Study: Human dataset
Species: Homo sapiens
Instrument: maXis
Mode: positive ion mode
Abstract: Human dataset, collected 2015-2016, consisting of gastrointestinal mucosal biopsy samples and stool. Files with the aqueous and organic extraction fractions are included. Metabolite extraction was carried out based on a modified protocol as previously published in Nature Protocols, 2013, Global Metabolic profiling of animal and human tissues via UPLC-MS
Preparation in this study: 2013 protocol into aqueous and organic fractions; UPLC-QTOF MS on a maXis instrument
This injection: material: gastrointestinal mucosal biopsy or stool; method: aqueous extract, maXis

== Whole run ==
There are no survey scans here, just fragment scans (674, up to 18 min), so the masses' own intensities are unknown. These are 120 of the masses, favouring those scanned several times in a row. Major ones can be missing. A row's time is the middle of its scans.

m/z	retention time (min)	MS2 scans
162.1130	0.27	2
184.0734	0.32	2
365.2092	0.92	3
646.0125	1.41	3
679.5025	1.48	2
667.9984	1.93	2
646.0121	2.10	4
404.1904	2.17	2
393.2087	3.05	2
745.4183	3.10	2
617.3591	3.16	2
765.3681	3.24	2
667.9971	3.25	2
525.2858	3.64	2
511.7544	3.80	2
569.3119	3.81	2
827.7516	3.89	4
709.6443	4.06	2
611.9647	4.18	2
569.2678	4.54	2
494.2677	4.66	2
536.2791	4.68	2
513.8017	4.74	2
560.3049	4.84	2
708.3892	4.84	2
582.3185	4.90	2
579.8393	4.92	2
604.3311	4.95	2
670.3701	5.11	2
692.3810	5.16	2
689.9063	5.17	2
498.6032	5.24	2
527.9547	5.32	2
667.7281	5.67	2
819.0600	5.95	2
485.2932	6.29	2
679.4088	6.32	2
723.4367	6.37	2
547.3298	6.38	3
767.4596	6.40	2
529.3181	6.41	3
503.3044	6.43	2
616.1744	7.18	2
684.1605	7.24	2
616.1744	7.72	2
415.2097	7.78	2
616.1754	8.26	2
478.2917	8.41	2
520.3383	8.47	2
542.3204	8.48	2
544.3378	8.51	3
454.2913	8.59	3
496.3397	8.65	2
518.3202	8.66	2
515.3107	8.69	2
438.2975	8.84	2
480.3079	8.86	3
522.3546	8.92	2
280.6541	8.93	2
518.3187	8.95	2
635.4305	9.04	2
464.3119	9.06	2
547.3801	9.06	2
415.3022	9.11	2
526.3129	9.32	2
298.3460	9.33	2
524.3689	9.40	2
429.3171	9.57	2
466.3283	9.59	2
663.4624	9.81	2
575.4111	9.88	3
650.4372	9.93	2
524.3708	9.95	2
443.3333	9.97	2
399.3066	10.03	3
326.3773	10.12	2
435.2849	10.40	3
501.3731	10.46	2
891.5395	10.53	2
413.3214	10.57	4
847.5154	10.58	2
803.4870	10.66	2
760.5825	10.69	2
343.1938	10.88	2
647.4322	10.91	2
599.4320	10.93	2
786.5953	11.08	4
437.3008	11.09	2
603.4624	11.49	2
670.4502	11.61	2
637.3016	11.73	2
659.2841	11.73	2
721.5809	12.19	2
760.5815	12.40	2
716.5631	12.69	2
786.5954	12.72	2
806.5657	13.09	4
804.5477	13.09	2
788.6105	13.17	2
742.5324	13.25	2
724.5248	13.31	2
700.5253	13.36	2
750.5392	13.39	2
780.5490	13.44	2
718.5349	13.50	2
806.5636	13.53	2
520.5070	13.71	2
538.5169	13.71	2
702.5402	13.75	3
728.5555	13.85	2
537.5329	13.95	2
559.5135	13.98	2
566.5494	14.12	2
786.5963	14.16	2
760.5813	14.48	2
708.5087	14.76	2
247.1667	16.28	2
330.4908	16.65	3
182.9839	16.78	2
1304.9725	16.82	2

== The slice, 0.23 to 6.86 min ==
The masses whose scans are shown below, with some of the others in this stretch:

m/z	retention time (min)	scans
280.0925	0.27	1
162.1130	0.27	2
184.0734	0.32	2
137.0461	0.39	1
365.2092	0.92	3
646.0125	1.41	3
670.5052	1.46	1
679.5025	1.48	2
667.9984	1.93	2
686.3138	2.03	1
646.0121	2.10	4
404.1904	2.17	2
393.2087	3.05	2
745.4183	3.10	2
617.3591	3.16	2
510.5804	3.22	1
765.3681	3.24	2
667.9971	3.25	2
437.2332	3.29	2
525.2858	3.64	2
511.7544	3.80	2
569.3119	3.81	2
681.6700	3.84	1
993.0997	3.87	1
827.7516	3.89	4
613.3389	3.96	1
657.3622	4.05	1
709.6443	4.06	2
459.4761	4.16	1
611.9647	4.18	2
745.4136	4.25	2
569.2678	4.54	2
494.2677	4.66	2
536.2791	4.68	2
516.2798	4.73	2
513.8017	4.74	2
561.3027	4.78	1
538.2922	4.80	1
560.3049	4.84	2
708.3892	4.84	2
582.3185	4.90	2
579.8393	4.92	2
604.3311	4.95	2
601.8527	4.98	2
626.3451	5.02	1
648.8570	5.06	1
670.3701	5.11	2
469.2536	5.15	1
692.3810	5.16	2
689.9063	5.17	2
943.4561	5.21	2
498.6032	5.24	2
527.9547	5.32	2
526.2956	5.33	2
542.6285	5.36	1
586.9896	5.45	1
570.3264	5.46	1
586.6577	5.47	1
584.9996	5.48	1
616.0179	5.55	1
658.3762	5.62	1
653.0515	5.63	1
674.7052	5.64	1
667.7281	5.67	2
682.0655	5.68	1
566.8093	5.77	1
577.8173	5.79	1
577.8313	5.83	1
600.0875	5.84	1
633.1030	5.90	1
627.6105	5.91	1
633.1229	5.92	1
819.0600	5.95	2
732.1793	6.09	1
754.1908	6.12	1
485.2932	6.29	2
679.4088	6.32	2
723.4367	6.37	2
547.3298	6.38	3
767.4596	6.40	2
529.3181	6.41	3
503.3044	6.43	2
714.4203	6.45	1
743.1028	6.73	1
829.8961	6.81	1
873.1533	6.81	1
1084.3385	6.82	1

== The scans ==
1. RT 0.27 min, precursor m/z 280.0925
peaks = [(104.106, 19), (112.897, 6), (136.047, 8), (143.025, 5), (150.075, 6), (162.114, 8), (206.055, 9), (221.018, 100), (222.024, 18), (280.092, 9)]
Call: [M+Na]+ of C8H20NO6P; a weak lead is Glycero-3-phosphocholine, C[N+](C)(C)CCOP(=O)([O-])OCC(O)CO or something close to it.
Ranked candidates for C8H20NO6P [M+Na]+:
  Glycero-3-phosphocholine, C[N+](C)(C)CCOP(=O)([O-])OCC(O)CO, p=0.36
  something else, p=0.64
Peaks:
  104.106 = C5H14NO+
  206.055 = C5H14NNaO4P+ (loss of C3H6O2)
  221.018 = C5H11NaO6P+ (loss of C3H9N)
  280.092 = C8H20NNaO6P+ (precursor)

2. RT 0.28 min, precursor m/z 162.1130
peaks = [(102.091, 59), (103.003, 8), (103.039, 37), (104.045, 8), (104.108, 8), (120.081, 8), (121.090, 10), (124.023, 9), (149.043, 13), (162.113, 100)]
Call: Best ion formula, uncertain: C7H16NO3+.
Peaks:
  102.091 = C5H12NO+ (loss of C2H4O2)
  103.039 = C4H7O3+ (loss of C3H9N)
  162.113 = C7H16NO3+ (precursor)

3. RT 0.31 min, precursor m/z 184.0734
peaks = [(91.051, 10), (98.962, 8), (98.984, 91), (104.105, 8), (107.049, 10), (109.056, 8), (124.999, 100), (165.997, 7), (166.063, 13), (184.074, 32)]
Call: Likely Phosphocholine, C[N+](C)(C)CCOP(=O)([O-])O (C5H15NO4P, [M]+).
Ranked candidates for C5H14NO4P [M]+:
  Phosphocholine, C[N+](C)(C)CCOP(=O)([O-])O, p=0.86
  something else, p=0.14
Peaks:
  98.984 = H4O4P+ (loss of C5H11N)
  124.999 = C2H6O4P+ (loss of C3H9N)
  166.063 = C5H13NO3P+ (loss of H2O)
  184.074 = C5H15NO4P+ (precursor)

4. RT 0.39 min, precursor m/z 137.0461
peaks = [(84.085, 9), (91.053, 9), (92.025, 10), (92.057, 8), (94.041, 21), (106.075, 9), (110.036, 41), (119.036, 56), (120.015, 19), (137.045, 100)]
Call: Ion C5H5N4O+, likely [M+H]+ of C5H4N4O; structure open.

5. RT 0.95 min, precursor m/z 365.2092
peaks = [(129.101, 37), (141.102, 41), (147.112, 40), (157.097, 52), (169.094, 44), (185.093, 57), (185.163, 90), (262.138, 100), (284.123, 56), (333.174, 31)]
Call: Not annotated.

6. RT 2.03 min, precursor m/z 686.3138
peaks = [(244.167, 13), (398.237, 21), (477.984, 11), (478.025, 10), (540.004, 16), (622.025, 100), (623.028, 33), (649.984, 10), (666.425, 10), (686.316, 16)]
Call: Best ion formula, uncertain: C29H48N7O10S+. This scan alone may not settle the call. Some main peaks are unassigned, so the spectrum may be mixed.

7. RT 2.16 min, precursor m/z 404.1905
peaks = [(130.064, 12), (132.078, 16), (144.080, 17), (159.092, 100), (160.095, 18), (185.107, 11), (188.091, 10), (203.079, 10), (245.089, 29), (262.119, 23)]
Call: Ion C19H26N5O5+, likely [M+H]+ of C19H25N5O5; structure open. This scan alone may not settle the call.
Peaks:
  130.064 = C9H8N+
  144.080 = C10H10N+
  159.092 = C10H11N2+
  185.107 = C12H13N2+
  245.089 = C8H13N4O5+
  262.119 = C13H16N3O3+

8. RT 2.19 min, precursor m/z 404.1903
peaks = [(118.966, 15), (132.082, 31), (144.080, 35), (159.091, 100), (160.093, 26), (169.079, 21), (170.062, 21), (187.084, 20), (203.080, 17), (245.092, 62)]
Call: Best ion formula, uncertain: C19H26N5O5+.
Peaks:
  144.080 = C10H10N+
  159.091 = C10H11N2+
  203.080 = C11H11N2O2+
  245.092 = C13H13N2O3+

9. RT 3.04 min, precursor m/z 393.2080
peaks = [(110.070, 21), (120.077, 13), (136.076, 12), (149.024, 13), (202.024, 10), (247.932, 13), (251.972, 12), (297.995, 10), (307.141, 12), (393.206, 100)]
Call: Best ion formula, uncertain: C16H34NaO9+. Another ion of the same compound would help confirm this.

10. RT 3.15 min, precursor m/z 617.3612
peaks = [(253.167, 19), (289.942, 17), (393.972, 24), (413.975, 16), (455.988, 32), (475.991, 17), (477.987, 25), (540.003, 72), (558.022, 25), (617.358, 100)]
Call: Best ion formula, uncertain: C26H49N8O9+. This scan alone may not settle the call. Some main peaks are unassigned, so the spectrum may be mixed.

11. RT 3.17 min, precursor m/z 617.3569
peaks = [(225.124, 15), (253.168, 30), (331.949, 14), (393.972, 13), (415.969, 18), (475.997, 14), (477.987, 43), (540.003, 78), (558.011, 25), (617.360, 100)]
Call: Best ion formula, uncertain: C26H49N8O9+. This scan alone may not settle the call. Some main peaks are unassigned, so the spectrum may be mixed.

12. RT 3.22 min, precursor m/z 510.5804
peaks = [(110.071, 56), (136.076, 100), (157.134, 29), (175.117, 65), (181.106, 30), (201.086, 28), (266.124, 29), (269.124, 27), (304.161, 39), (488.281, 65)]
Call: Fragments with one fitting formula: 157.134 C8H17N2O+.

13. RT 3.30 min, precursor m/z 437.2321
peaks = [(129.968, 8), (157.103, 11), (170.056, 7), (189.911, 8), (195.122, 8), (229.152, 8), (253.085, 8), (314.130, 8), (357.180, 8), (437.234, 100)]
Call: Best ion formula, uncertain: C18H38NaO10+. Another ion of the same compound would help confirm this.

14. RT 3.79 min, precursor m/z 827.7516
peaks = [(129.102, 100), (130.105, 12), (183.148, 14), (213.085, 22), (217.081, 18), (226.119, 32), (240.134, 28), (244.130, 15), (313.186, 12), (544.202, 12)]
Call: Unassigned.

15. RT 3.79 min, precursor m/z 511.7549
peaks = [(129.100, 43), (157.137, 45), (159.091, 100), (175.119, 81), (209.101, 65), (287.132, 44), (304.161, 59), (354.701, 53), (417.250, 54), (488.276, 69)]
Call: No confident match or formula.

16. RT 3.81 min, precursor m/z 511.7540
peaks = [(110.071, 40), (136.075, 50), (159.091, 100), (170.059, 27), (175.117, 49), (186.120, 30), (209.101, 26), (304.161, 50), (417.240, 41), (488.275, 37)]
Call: Unknown.

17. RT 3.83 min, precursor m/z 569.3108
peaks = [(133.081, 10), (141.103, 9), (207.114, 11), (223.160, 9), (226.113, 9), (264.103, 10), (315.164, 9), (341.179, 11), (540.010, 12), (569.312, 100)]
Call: Ion formula C24H50NaO13+; adduct and structure open. Another ion of the same compound would help confirm this.

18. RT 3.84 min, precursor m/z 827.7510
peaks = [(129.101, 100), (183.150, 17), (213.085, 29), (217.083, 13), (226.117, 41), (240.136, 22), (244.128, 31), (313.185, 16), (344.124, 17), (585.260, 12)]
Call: Not annotated.

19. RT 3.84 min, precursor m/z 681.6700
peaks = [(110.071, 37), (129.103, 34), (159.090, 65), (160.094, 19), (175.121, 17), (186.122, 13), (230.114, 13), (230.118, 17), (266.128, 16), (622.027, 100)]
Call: Fragments with one fitting formula: 129.103 C6H13N2O+.

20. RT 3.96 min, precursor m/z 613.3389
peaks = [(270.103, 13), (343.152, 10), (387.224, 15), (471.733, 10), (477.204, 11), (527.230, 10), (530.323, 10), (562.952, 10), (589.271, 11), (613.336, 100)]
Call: Ion formula C26H54NaO14+; adduct and structure open. Another ion of the same compound would help confirm this.

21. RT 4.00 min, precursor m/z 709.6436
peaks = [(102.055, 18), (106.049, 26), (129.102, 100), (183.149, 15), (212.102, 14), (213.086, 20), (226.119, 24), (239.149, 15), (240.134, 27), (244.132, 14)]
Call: Fragments with one fitting formula: 106.049 C3H8NO3+, 102.055 C4H8NO2+. Formula candidates: C43H85N2O5+ 0.19.

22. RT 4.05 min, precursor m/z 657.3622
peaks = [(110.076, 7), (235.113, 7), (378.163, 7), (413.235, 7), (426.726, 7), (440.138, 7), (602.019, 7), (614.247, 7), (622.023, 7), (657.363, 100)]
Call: Best ion formula, uncertain: C28H58NaO15+. Another ion of the same compound would help confirm this.

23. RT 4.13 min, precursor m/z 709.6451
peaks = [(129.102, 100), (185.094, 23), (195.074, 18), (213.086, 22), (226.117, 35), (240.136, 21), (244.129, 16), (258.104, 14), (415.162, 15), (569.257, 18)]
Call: Formula candidates: C43H85N2O5+ 0.20.

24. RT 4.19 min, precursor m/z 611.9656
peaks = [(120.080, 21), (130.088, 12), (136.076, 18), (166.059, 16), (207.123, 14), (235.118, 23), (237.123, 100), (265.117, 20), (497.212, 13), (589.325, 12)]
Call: Not annotated.

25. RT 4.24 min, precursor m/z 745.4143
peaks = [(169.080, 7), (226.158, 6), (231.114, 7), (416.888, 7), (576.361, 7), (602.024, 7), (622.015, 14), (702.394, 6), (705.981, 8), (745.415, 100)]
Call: Best ion formula, uncertain: C32H66NaO17+. Another ion of the same compound would help confirm this.

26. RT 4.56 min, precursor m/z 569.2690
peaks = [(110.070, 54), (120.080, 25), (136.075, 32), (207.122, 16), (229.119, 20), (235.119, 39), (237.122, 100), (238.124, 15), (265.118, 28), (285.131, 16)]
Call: No annotation.

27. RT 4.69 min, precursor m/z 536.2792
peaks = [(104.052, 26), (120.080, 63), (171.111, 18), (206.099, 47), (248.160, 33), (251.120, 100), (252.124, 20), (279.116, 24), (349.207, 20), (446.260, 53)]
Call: Fragments with one fitting formula: 120.080 C8H10N+.

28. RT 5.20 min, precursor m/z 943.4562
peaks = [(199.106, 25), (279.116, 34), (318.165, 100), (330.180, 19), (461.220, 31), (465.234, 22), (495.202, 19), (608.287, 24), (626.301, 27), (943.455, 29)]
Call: Best ion formula, uncertain: C45H67N8O12S+.

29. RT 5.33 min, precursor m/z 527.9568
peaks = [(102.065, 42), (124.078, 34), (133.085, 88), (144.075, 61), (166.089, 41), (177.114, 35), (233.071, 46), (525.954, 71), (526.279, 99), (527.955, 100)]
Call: Fragments with one fitting formula: 144.075 C5H10N3O2+, 102.065 C3H8N3O+.

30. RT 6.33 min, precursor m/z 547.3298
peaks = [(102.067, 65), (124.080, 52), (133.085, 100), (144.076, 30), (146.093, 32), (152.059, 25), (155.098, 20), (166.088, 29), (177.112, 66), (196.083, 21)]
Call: Tentatively dodecaethylene glycol, OCCOCCOCCOCCOCCOCCOCCOCCOCCOCCOCCOCCO (C24H50O13, [M+H]+). Some main peaks are unassigned, so the spectrum may be mixed.

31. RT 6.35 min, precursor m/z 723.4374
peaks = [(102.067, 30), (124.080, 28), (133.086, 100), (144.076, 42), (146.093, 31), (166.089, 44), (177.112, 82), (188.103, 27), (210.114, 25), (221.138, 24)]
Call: [M+H]+ of C32H66O17; probably HO-PEG16-OH, OCCOCCOCCOCCOCCOCCOCCOCCOCCOCCOCCOCCOCCOCCOCCOCCO or a near isomer.
Ranked candidates for C32H66O17 [M+H]+:
  HO-PEG16-OH, OCCOCCOCCOCCOCCOCCOCCOCCOCCOCCOCCOCCOCCOCCOCCOCCO, p=0.44
  something else, p=0.56
Peaks:
  133.086 = C6H13O3+
  177.112 = C8H17O4+
  221.138 = C10H21O5+

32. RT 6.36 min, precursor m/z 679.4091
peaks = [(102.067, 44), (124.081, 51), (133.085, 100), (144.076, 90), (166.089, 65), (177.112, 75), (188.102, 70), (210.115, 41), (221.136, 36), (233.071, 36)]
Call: Best ion formula, uncertain: C30H63O16+. This scan alone may not settle the call.

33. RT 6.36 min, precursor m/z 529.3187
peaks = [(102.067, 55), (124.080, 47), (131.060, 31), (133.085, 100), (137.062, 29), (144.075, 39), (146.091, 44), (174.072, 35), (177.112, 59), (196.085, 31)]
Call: Elutes with scan 30, and together they fit one molecule, C24H50O13, as [M+H]+ there and [M+H-H2O]+ here. The ion is then C24H49O12+.

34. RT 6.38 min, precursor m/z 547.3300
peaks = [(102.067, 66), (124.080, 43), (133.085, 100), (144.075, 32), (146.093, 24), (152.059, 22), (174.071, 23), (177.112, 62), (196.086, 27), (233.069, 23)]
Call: Tentatively dodecaethylene glycol, OCCOCCOCCOCCOCCOCCOCCOCCOCCOCCOCCOCCO (C24H50O13, [M+H]+).
Ranked candidates for C24H50O13 [M+H]+:
  dodecaethylene glycol, OCCOCCOCCOCCOCCOCCOCCOCCOCCOCCOCCOCCO, p=0.67
  something else, p=0.33
Peaks:
  133.085 = C6H13O3+
  177.112 = C8H17O4+

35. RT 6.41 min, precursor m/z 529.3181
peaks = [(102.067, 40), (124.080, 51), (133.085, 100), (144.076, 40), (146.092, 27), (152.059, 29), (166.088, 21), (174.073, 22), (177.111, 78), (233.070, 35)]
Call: Comes out with scan 30, and the two masses fit one molecule, C24H50O13, as [M+H]+ there and [M+H-H2O]+ here. So this ion is probably C24H49O12+.

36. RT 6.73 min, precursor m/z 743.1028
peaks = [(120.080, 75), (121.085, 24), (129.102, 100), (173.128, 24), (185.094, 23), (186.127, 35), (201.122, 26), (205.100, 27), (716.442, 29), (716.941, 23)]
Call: Unassigned.

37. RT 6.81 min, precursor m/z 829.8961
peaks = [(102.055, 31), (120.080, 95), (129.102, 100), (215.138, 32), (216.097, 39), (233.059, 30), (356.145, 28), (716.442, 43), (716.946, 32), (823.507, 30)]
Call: Fragments with one fitting formula: 120.080 C8H10N+, 102.055 C4H8NO2+.

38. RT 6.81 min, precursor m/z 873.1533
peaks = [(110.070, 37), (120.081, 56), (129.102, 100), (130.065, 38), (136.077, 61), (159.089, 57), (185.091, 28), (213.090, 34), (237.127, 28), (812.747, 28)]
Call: Fragments with one fitting formula: 130.065 C9H8N+, 120.081 C8H10N+.

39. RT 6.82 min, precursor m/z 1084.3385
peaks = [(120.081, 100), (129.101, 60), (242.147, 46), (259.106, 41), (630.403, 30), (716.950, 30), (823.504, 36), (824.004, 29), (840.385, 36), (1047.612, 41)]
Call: Fragments with one fitting formula: 120.081 C8H10N+.

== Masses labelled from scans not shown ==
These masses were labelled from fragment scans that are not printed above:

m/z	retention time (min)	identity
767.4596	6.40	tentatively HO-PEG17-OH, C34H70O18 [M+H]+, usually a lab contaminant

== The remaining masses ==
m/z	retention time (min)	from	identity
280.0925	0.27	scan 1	tentatively Glycero-3-phosphocholine or an isomer, C8H20NO6P [M+Na]+
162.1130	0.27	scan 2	tentatively C7H16NO3+
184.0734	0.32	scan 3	likely Phosphocholine, C5H15NO4P [M]+
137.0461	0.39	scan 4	probably C5H4N4O [M+H]+
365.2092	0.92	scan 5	unknown
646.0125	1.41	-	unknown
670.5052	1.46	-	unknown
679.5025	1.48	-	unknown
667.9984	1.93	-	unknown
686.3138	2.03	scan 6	tentatively C29H48N7O10S+ (the spectrum may be mixed)
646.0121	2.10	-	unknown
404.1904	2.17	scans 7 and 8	probably C19H25N5O5 [M+H]+
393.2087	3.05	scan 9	tentatively C16H34NaO9+
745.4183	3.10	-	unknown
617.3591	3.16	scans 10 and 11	tentatively C26H49N8O9+ (the spectrum may be mixed)
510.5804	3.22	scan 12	unknown
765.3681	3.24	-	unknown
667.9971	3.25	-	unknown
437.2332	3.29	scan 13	tentatively C18H38NaO10+
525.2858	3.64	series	likely an ethoxylated polymer, one of a series with steps of C2H4O
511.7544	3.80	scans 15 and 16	unknown
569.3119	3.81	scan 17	probably C24H50NaO13+, in a PEG-type series, so probably a contaminant
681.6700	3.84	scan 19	unknown
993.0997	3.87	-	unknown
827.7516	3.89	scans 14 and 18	unknown
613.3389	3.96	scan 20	probably C26H54NaO14+, in a PEG-type series, so probably a contaminant
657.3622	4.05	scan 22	tentatively C28H58NaO15+, in a PEG-type series, so probably a contaminant
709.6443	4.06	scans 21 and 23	unknown
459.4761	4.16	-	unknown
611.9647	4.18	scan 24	unknown
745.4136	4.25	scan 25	tentatively C32H66NaO17+, in a PEG-type series, so probably a contaminant
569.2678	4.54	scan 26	unknown
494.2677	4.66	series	likely an ethoxylated polymer, one of a series with steps of C2H4O
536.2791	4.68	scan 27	unknown
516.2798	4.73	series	likely an ethoxylated polymer, one of a series with steps of C2H4O
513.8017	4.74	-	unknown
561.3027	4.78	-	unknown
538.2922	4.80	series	likely an ethoxylated polymer, one of a series with steps of C2H4O
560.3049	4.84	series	likely an ethoxylated polymer, one of a series with steps of C2H4O
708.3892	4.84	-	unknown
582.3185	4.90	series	likely an ethoxylated polymer, one of a series with steps of C2H4O
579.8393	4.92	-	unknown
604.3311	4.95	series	likely an ethoxylated polymer, one of a series with steps of C2H4O
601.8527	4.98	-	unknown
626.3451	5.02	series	likely an ethoxylated polymer, one of a series with steps of C2H4O
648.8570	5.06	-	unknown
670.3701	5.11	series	likely an ethoxylated polymer, one of a series with steps of C2H4O
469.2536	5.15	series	likely an ethoxylated polymer, one of a series with steps of C2H4O
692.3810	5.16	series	likely an ethoxylated polymer, one of a series with steps of C2H4O
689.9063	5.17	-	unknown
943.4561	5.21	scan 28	tentatively C45H67N8O12S+
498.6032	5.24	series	likely an ethoxylated polymer, one of a series with steps of C2H4O
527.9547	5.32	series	likely an ethoxylated polymer, one of a series with steps of C2H4O
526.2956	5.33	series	likely an ethoxylated polymer, one of a series with steps of C2H4O
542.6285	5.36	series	likely an ethoxylated polymer, one of a series with steps of C2H4O
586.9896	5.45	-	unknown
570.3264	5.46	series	likely an ethoxylated polymer, one of a series with steps of C2H4O
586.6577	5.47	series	likely an ethoxylated polymer, one of a series with steps of C2H4O
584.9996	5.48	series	likely an ethoxylated polymer, one of a series with steps of C2H4O
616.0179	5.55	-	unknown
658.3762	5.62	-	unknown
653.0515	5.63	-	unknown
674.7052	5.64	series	likely an ethoxylated polymer, one of a series with steps of C2H4O
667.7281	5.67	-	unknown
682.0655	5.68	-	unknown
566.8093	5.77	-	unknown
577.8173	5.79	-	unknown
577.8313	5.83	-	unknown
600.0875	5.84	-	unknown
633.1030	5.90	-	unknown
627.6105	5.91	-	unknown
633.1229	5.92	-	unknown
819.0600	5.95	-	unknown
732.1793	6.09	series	likely an ethoxylated polymer, one of a series with steps of C2H4O
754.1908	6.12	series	likely an ethoxylated polymer, one of a series with steps of C2H4O
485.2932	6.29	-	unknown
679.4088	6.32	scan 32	tentatively C30H63O16+
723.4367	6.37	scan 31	likely HO-PEG16-OH or an isomer, C32H66O17 [M+H]+, usually a lab contaminant
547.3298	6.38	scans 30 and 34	tentatively dodecaethylene glycol, C24H50O13 [M+H]+ (the spectrum may be mixed), usually a lab contaminant
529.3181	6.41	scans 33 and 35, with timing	probably [M+H-H2O]+ of the molecule that gives 547.3298 (tentatively dodecaethylene glycol), usually a lab contaminant
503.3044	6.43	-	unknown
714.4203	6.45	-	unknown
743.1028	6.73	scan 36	unknown
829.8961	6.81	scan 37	unknown
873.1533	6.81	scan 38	unknown
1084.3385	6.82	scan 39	unknown

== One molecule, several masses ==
- At 6.38 min, 2 masses probably come from one molecule, tentatively dodecaethylene glycol (C24H50O13), usually a lab contaminant: 547.3298 [M+H]+ and 529.3181 [M+H-H2O]+.